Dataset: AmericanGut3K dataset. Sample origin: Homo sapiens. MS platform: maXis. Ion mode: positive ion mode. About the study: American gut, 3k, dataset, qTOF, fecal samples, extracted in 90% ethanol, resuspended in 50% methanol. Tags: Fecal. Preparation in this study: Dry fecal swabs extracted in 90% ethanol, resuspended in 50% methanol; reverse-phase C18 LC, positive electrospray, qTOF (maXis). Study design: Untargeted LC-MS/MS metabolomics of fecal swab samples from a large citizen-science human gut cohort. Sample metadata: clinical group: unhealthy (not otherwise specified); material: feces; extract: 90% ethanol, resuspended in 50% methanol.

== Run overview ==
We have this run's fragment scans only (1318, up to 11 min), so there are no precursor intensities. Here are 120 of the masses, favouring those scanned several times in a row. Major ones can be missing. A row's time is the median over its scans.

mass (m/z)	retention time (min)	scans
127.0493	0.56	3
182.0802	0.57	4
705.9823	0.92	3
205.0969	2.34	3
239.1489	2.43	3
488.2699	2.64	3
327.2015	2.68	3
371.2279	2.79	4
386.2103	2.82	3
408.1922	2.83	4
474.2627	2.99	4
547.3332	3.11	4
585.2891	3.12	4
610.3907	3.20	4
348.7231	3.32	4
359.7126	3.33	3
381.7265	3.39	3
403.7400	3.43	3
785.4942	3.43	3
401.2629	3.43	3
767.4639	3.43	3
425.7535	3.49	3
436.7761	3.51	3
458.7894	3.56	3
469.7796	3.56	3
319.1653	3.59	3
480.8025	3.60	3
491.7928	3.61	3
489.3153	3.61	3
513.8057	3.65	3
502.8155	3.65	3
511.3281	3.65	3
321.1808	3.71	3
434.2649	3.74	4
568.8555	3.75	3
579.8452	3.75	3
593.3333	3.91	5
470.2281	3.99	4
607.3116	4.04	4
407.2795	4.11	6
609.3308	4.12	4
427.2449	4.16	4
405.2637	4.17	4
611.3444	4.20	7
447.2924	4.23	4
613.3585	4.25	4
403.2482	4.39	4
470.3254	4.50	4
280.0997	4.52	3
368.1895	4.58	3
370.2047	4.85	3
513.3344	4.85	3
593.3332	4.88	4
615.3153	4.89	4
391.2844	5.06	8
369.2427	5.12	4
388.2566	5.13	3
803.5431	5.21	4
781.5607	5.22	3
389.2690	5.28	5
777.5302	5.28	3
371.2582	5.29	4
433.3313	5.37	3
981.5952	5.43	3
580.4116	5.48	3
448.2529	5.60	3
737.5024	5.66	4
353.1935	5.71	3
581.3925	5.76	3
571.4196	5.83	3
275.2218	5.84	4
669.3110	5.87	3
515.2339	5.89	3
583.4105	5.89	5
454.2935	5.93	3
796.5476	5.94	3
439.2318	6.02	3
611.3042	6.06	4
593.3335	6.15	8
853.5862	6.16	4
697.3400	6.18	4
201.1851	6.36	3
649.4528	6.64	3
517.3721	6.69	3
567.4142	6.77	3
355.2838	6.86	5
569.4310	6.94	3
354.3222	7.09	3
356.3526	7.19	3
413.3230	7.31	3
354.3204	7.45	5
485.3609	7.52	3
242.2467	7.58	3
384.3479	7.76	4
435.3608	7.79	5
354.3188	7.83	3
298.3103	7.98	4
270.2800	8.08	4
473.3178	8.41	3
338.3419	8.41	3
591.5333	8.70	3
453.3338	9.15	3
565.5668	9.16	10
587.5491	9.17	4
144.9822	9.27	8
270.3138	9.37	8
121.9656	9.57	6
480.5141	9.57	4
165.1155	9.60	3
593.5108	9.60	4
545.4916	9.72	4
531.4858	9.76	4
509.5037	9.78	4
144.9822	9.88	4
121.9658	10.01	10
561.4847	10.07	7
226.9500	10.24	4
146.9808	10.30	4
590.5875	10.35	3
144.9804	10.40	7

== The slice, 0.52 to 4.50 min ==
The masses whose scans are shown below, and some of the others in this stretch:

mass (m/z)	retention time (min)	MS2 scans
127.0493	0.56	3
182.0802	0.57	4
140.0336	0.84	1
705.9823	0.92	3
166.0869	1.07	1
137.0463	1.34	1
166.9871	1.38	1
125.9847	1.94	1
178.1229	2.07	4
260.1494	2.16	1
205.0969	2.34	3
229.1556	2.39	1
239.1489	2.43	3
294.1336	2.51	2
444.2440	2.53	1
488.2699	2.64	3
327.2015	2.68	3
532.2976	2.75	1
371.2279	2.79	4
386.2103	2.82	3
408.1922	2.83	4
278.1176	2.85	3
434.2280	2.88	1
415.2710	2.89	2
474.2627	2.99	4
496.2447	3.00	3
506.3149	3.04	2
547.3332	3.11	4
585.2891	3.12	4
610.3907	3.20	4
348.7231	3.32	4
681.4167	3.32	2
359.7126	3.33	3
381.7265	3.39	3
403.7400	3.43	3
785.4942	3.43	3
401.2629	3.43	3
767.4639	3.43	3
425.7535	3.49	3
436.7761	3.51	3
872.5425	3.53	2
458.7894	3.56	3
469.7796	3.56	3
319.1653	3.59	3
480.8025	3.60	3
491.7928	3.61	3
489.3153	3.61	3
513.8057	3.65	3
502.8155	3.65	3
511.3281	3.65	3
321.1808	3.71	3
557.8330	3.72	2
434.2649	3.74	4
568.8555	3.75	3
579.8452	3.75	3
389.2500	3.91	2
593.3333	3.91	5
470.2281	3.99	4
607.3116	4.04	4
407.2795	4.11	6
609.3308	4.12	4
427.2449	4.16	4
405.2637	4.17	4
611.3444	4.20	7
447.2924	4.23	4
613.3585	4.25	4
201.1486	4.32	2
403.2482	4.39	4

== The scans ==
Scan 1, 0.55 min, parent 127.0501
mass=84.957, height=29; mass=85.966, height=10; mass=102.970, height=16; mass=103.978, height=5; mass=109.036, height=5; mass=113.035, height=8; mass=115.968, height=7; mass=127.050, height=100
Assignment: Tentative composition C5H7N2O2+. This scan alone may not settle the call.

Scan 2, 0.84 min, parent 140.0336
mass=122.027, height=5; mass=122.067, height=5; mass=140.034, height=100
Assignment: Tentative composition C6H6NO3+. This scan alone may not settle the call.

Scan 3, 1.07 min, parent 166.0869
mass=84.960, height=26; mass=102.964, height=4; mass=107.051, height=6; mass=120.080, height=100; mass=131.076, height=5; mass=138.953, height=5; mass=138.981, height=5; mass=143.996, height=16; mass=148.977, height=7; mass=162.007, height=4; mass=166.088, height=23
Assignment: Likely Phenylalanine, NC(Cc1ccccc1)C(=O)O (C9H11NO2, [M+H]+). Likely class: Carboxylic acids and derivatives. This scan alone may not settle the call.
Structure candidates for C9H11NO2 [M+H]+, most likely first:
- 88% Phenylalanine, NC(Cc1ccccc1)C(=O)O
- 12% other

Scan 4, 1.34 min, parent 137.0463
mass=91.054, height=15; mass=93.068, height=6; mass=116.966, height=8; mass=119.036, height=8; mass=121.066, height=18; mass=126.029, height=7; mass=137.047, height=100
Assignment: Neutral losses: H2O to 119.036. The ion is C5H5N4O+.

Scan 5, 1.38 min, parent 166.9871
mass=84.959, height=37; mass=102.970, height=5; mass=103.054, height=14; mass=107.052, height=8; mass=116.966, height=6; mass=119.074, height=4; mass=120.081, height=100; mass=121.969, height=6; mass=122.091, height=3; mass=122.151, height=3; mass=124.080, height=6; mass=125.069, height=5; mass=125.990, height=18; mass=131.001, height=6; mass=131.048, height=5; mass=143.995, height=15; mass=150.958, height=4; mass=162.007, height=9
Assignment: No formula scored well. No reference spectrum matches.

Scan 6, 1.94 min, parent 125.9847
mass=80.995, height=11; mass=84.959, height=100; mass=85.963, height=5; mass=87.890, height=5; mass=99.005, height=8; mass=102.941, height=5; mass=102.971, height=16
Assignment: Reads as inorganic or metal-containing ion.

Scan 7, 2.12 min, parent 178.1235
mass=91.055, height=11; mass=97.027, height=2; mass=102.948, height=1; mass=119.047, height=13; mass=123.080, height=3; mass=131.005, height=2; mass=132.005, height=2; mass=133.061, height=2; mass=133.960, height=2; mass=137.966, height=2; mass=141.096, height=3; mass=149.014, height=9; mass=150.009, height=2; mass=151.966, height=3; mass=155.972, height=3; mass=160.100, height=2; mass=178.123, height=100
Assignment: Tentative composition C11H16NO+.

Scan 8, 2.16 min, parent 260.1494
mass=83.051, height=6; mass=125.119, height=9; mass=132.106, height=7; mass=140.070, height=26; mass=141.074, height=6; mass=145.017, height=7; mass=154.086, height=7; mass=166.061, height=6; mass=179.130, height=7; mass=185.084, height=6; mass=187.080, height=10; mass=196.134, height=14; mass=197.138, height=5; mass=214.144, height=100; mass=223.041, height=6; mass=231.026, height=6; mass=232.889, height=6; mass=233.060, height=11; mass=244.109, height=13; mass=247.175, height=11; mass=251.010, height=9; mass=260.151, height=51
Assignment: Neutral losses: CH2O2 to 214.144, CH2O2 + H2O to 196.134. C12H22NO5+; most likely C12H21NO5 as [M+H]+. No structure assigned. Likely class: Carboxylic acids and derivatives.

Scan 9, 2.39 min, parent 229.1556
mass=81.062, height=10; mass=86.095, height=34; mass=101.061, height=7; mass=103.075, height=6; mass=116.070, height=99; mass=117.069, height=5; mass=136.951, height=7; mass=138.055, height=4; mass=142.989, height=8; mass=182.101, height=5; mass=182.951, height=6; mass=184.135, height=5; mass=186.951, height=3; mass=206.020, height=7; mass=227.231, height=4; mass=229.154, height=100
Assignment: C11H21N2O3+; most likely C11H20N2O3 as [M+H]+. No structure assigned. Likely class: Carboxylic acids and derivatives.
Structure candidates for C11H20N2O3 [M+H]+, most likely first:
- 36% H-Ile-Pro-OH, CCC(C)C(N)C(=O)N1CCCC1C(=O)O
- 3% Leucylproline, CC(C)CC(N)C(=O)N1CCCC1C(=O)O
- 61% other

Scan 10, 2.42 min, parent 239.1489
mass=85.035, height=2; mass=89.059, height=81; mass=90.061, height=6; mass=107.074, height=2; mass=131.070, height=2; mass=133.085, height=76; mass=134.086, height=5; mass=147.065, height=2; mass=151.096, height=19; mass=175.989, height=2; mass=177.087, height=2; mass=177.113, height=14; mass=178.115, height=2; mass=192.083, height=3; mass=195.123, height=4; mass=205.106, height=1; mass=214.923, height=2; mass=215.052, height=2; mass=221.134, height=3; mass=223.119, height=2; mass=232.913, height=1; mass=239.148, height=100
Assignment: [M+H]+ of C10H22O6; probably pentaethylene glycol, OCCOCCOCCOCCOCCO or a near isomer. Likely class: Organooxygen compounds.
Structure candidates for C10H22O6 [M+H]+, most likely first:
- 44% pentaethylene glycol, OCCOCCOCCOCCOCCO
- 56% other

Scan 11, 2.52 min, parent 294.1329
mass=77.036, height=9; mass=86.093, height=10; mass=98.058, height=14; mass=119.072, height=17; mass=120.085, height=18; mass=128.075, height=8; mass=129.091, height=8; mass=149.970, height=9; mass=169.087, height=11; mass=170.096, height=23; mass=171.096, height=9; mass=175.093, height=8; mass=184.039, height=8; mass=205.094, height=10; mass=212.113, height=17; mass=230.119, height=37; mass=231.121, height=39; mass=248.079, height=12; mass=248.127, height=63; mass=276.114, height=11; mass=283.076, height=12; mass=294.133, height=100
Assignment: Neutral losses: CH2O2 to 248.127. C15H20NO5+; most likely C15H19NO5 as [M+H]+. No structure assigned.

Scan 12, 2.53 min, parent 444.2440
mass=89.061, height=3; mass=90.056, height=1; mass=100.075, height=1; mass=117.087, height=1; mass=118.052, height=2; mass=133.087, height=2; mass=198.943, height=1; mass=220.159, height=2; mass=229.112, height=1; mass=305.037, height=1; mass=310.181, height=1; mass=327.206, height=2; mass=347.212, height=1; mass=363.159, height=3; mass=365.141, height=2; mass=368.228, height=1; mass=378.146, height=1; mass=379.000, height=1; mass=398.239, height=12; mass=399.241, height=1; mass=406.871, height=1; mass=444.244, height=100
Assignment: Neutral losses: CH2O2 to 398.239. Low-mass fragments fit 133.087 C6H13O3+. No formula scored well. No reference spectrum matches.

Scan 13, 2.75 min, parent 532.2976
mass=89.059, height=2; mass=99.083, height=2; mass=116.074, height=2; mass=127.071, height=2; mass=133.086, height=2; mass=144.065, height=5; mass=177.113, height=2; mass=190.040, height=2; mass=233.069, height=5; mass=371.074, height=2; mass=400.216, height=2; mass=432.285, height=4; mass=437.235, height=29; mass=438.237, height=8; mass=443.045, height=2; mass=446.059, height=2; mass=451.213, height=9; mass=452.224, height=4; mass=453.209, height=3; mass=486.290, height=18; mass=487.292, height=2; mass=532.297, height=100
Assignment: Neutral losses: CH2O2 to 486.290. Low-mass fragments fit 144.065 C6H10NO3+, 133.086 C6H13O3+, 89.059 C4H9O2+. No formula scored well. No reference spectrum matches.

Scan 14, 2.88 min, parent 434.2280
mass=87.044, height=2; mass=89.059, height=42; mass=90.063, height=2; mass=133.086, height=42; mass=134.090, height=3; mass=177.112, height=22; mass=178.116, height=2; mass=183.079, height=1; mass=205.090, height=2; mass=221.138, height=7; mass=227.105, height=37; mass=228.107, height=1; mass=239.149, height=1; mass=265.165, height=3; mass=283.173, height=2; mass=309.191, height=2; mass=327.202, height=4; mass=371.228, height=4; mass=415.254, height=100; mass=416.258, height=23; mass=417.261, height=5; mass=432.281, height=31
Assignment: Low-mass fragments fit 133.086 C6H13O3+, 89.059 C4H9O2+. Commonly read as 133.086 (polyethylene glycol unit), 89.059 (polyethylene glycol unit), though other structures fit. No formula scored well. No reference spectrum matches.

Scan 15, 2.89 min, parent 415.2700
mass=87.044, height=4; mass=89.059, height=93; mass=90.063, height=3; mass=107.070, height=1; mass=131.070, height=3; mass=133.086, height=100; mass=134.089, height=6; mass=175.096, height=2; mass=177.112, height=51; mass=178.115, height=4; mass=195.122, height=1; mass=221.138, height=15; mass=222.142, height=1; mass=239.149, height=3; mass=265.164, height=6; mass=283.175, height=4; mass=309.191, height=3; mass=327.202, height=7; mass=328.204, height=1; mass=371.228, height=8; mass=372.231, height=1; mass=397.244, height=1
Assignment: Low-mass fragments fit 89.059 C4H9O2+. Commonly read as 89.059 (polyethylene glycol unit), though other structures fit. Ranked ion formulas (unconfirmed): C22H39O7+ 0.50. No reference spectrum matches.

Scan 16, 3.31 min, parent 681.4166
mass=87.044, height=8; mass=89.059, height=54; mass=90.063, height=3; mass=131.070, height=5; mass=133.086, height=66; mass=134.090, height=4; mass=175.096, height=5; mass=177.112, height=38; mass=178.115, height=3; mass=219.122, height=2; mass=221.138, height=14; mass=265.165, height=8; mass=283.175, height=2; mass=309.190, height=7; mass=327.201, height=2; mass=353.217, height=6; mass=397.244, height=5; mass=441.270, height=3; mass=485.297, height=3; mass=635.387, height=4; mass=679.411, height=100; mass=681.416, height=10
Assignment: Low-mass fragments fit 89.059 C4H9O2+, 87.044 C4H7O2+. Commonly read as 89.059 (polyethylene glycol unit), though other structures fit. No formula scored well. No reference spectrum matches.

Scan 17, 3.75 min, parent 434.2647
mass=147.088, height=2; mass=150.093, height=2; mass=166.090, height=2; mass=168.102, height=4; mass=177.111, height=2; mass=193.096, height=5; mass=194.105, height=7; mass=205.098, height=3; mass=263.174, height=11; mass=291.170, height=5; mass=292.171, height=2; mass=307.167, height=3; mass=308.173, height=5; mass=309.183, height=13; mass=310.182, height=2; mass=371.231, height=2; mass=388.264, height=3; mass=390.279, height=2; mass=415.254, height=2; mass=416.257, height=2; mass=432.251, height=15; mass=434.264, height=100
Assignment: Tentative composition C23H36N3O5+. This scan alone may not settle the call.

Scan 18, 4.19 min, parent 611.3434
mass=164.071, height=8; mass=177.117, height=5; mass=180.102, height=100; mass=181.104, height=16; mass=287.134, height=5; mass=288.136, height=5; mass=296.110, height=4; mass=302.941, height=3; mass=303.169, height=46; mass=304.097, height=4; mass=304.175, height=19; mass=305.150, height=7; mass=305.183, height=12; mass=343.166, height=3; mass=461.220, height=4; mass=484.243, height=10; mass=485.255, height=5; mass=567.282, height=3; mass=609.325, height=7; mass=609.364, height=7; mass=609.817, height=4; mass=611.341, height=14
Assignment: C33H47N4O7+; most likely C33H46N4O7 as [M+H]+. No structure assigned. Likely class: Tetrapyrroles and derivatives.

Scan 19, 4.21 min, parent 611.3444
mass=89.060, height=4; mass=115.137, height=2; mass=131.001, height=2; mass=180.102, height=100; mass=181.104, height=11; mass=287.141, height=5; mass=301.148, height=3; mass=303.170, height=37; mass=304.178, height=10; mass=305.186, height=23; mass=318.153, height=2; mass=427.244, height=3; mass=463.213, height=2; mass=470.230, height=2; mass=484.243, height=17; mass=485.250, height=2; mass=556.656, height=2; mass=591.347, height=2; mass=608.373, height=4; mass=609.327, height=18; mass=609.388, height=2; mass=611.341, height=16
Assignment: C33H47N4O7+; most likely C33H46N4O7 as [M+H]+. No structure assigned. Likely class: Tetrapyrroles and derivatives.

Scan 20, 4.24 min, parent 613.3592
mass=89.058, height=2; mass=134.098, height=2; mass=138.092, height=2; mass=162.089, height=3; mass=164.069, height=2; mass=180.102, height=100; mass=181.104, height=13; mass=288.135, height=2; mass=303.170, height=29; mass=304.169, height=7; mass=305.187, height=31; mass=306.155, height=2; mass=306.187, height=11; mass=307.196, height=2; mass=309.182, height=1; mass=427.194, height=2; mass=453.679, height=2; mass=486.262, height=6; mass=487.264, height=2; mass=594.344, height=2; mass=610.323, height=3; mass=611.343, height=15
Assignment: Tentative composition C33H49N4O7+.

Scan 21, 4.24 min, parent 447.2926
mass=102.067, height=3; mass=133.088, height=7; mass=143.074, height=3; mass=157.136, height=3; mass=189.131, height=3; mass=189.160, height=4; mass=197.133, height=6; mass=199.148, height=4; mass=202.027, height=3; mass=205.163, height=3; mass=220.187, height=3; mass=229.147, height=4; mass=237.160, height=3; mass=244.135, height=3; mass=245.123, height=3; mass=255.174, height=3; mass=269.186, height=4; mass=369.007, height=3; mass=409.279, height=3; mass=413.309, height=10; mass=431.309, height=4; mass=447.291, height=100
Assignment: Tentative composition C21H44NaO8+. Another ion of the same compound would help confirm this.

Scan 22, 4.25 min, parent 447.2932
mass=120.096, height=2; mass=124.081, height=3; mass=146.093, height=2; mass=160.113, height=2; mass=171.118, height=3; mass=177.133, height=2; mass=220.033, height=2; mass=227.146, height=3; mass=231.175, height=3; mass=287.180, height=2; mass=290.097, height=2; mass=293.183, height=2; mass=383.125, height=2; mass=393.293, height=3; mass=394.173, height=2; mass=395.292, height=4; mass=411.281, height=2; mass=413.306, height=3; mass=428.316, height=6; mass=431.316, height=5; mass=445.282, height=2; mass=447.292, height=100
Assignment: Tentative composition C21H44NaO8+. Another ion of the same compound would help confirm this.

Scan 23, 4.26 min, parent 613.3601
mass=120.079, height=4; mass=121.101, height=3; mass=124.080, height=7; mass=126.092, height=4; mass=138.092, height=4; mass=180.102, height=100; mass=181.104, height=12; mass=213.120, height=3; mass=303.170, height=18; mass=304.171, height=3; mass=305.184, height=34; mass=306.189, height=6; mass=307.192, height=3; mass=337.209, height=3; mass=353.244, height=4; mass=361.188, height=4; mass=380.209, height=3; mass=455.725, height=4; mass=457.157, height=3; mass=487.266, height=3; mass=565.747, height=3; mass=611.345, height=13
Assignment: Tentative composition C33H49N4O7+.

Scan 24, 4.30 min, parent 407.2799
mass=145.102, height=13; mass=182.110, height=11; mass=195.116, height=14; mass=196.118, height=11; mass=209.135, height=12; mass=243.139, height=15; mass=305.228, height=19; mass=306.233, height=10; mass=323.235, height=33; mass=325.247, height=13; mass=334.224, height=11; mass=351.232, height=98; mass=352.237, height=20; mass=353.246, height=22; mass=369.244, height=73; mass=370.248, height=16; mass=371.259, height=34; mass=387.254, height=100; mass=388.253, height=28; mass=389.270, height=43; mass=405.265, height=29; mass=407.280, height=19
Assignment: Neutral losses: H2O to 389.270, 2 H2O to 371.259. The ion is C24H39O5+.

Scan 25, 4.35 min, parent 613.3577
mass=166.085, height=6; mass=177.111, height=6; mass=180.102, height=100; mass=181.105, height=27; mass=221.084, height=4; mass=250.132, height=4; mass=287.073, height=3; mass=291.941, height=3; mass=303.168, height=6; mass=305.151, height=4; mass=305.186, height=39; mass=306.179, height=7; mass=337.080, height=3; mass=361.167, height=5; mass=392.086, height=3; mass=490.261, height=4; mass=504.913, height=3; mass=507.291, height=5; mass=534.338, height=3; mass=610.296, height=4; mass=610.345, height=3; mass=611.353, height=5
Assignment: Tentative composition C33H49N4O7+. This scan alone may not settle the call.

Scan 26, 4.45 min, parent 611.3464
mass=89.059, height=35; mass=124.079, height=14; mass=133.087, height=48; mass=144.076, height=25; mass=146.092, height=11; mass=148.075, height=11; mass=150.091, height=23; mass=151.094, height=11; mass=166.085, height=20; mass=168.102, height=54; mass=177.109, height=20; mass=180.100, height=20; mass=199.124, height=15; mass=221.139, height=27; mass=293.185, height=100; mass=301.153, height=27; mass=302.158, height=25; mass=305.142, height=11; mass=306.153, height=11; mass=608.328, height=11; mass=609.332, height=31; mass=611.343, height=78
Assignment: Tentative composition C33H47N4O7+. This scan alone may not settle the call.

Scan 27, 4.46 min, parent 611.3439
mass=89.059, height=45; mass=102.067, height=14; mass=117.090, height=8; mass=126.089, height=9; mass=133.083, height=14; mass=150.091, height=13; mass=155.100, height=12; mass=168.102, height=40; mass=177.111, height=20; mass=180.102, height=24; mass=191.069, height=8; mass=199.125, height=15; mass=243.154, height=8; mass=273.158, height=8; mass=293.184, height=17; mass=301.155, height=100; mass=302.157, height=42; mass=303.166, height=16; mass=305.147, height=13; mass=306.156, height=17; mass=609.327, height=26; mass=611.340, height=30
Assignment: C33H47N4O7+; most likely C33H46N4O7 as [M+H]+. No structure assigned. Likely class: Tetrapyrroles and derivatives. This scan alone may not settle the call.

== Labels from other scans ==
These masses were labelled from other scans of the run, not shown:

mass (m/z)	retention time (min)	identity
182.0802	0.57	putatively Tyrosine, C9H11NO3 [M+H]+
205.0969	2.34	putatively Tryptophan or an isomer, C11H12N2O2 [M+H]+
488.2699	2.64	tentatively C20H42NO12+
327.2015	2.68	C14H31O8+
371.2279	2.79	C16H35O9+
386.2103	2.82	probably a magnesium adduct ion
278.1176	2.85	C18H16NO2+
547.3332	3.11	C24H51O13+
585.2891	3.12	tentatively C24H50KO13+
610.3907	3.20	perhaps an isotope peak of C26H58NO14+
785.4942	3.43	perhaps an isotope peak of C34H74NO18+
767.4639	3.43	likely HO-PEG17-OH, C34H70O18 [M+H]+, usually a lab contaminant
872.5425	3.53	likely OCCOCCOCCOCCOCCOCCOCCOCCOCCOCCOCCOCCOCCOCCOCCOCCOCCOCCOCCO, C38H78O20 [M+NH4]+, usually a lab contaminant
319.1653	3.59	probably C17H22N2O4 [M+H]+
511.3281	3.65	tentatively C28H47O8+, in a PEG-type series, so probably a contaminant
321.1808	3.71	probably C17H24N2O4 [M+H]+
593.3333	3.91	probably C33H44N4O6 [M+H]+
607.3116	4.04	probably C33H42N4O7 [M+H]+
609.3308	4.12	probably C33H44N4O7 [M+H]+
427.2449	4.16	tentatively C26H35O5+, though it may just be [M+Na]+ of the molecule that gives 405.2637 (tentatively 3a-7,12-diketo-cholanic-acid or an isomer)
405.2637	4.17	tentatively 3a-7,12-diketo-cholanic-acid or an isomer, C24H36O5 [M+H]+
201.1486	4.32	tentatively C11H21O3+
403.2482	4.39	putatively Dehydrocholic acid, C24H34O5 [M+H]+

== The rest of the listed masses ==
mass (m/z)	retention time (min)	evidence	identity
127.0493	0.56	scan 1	tentatively C5H7N2O2+
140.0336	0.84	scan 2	tentatively C6H6NO3+
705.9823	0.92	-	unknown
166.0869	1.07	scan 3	likely Phenylalanine, C9H11NO2 [M+H]+
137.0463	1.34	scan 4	probably C5H5N4O+
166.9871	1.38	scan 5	unknown
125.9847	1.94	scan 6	probably an inorganic or metal-containing ion
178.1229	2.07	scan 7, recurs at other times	tentatively C11H16NO+ (perhaps background, or a peak's tail)
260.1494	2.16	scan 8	probably C12H21NO5 [M+H]+
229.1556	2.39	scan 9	probably C11H20N2O3 [M+H]+
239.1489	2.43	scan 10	likely pentaethylene glycol or an isomer, C10H22O6 [M+H]+, usually a lab contaminant
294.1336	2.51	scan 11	probably C15H19NO5 [M+H]+
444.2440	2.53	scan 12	unknown
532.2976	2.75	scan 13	unknown
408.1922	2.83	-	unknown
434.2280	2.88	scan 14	unknown
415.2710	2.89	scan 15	unknown
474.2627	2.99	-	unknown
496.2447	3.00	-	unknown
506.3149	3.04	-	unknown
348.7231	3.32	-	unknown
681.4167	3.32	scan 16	unknown
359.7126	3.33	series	likely an ethoxylated polymer, one of a series 44.026 Da apart in neutral mass
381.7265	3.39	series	likely an ethoxylated polymer, one of a series 44.026 Da apart in neutral mass
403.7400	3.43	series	likely an ethoxylated polymer, one of a series 44.026 Da apart in neutral mass
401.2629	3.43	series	likely an ethoxylated polymer, one of a series 44.026 Da apart in neutral mass
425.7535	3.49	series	likely an ethoxylated polymer, one of a series 44.026 Da apart in neutral mass
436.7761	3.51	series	likely an ethoxylated polymer, one of a series 44.026 Da apart in neutral mass
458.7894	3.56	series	likely an ethoxylated polymer, one of a series 44.026 Da apart in neutral mass
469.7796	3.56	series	likely an ethoxylated polymer, one of a series 44.026 Da apart in neutral mass
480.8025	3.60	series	likely an ethoxylated polymer, one of a series 44.026 Da apart in neutral mass
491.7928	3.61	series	likely an ethoxylated polymer, one of a series 44.026 Da apart in neutral mass
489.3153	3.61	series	likely an ethoxylated polymer, one of a series 44.026 Da apart in neutral mass
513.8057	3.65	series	likely an ethoxylated polymer, one of a series 44.026 Da apart in neutral mass
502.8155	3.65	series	likely an ethoxylated polymer, one of a series 44.026 Da apart in neutral mass
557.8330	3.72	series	likely an ethoxylated polymer, one of a series 44.026 Da apart in neutral mass
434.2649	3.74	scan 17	tentatively C23H36N3O5+
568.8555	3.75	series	likely an ethoxylated polymer, one of a series 44.026 Da apart in neutral mass
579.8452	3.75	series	likely an ethoxylated polymer, one of a series 44.026 Da apart in neutral mass
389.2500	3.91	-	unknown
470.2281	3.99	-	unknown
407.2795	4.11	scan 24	probably C24H39O5+
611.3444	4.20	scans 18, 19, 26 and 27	probably C33H46N4O7 [M+H]+
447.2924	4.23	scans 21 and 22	tentatively C21H44NaO8+
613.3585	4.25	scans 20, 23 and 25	tentatively C33H49N4O7+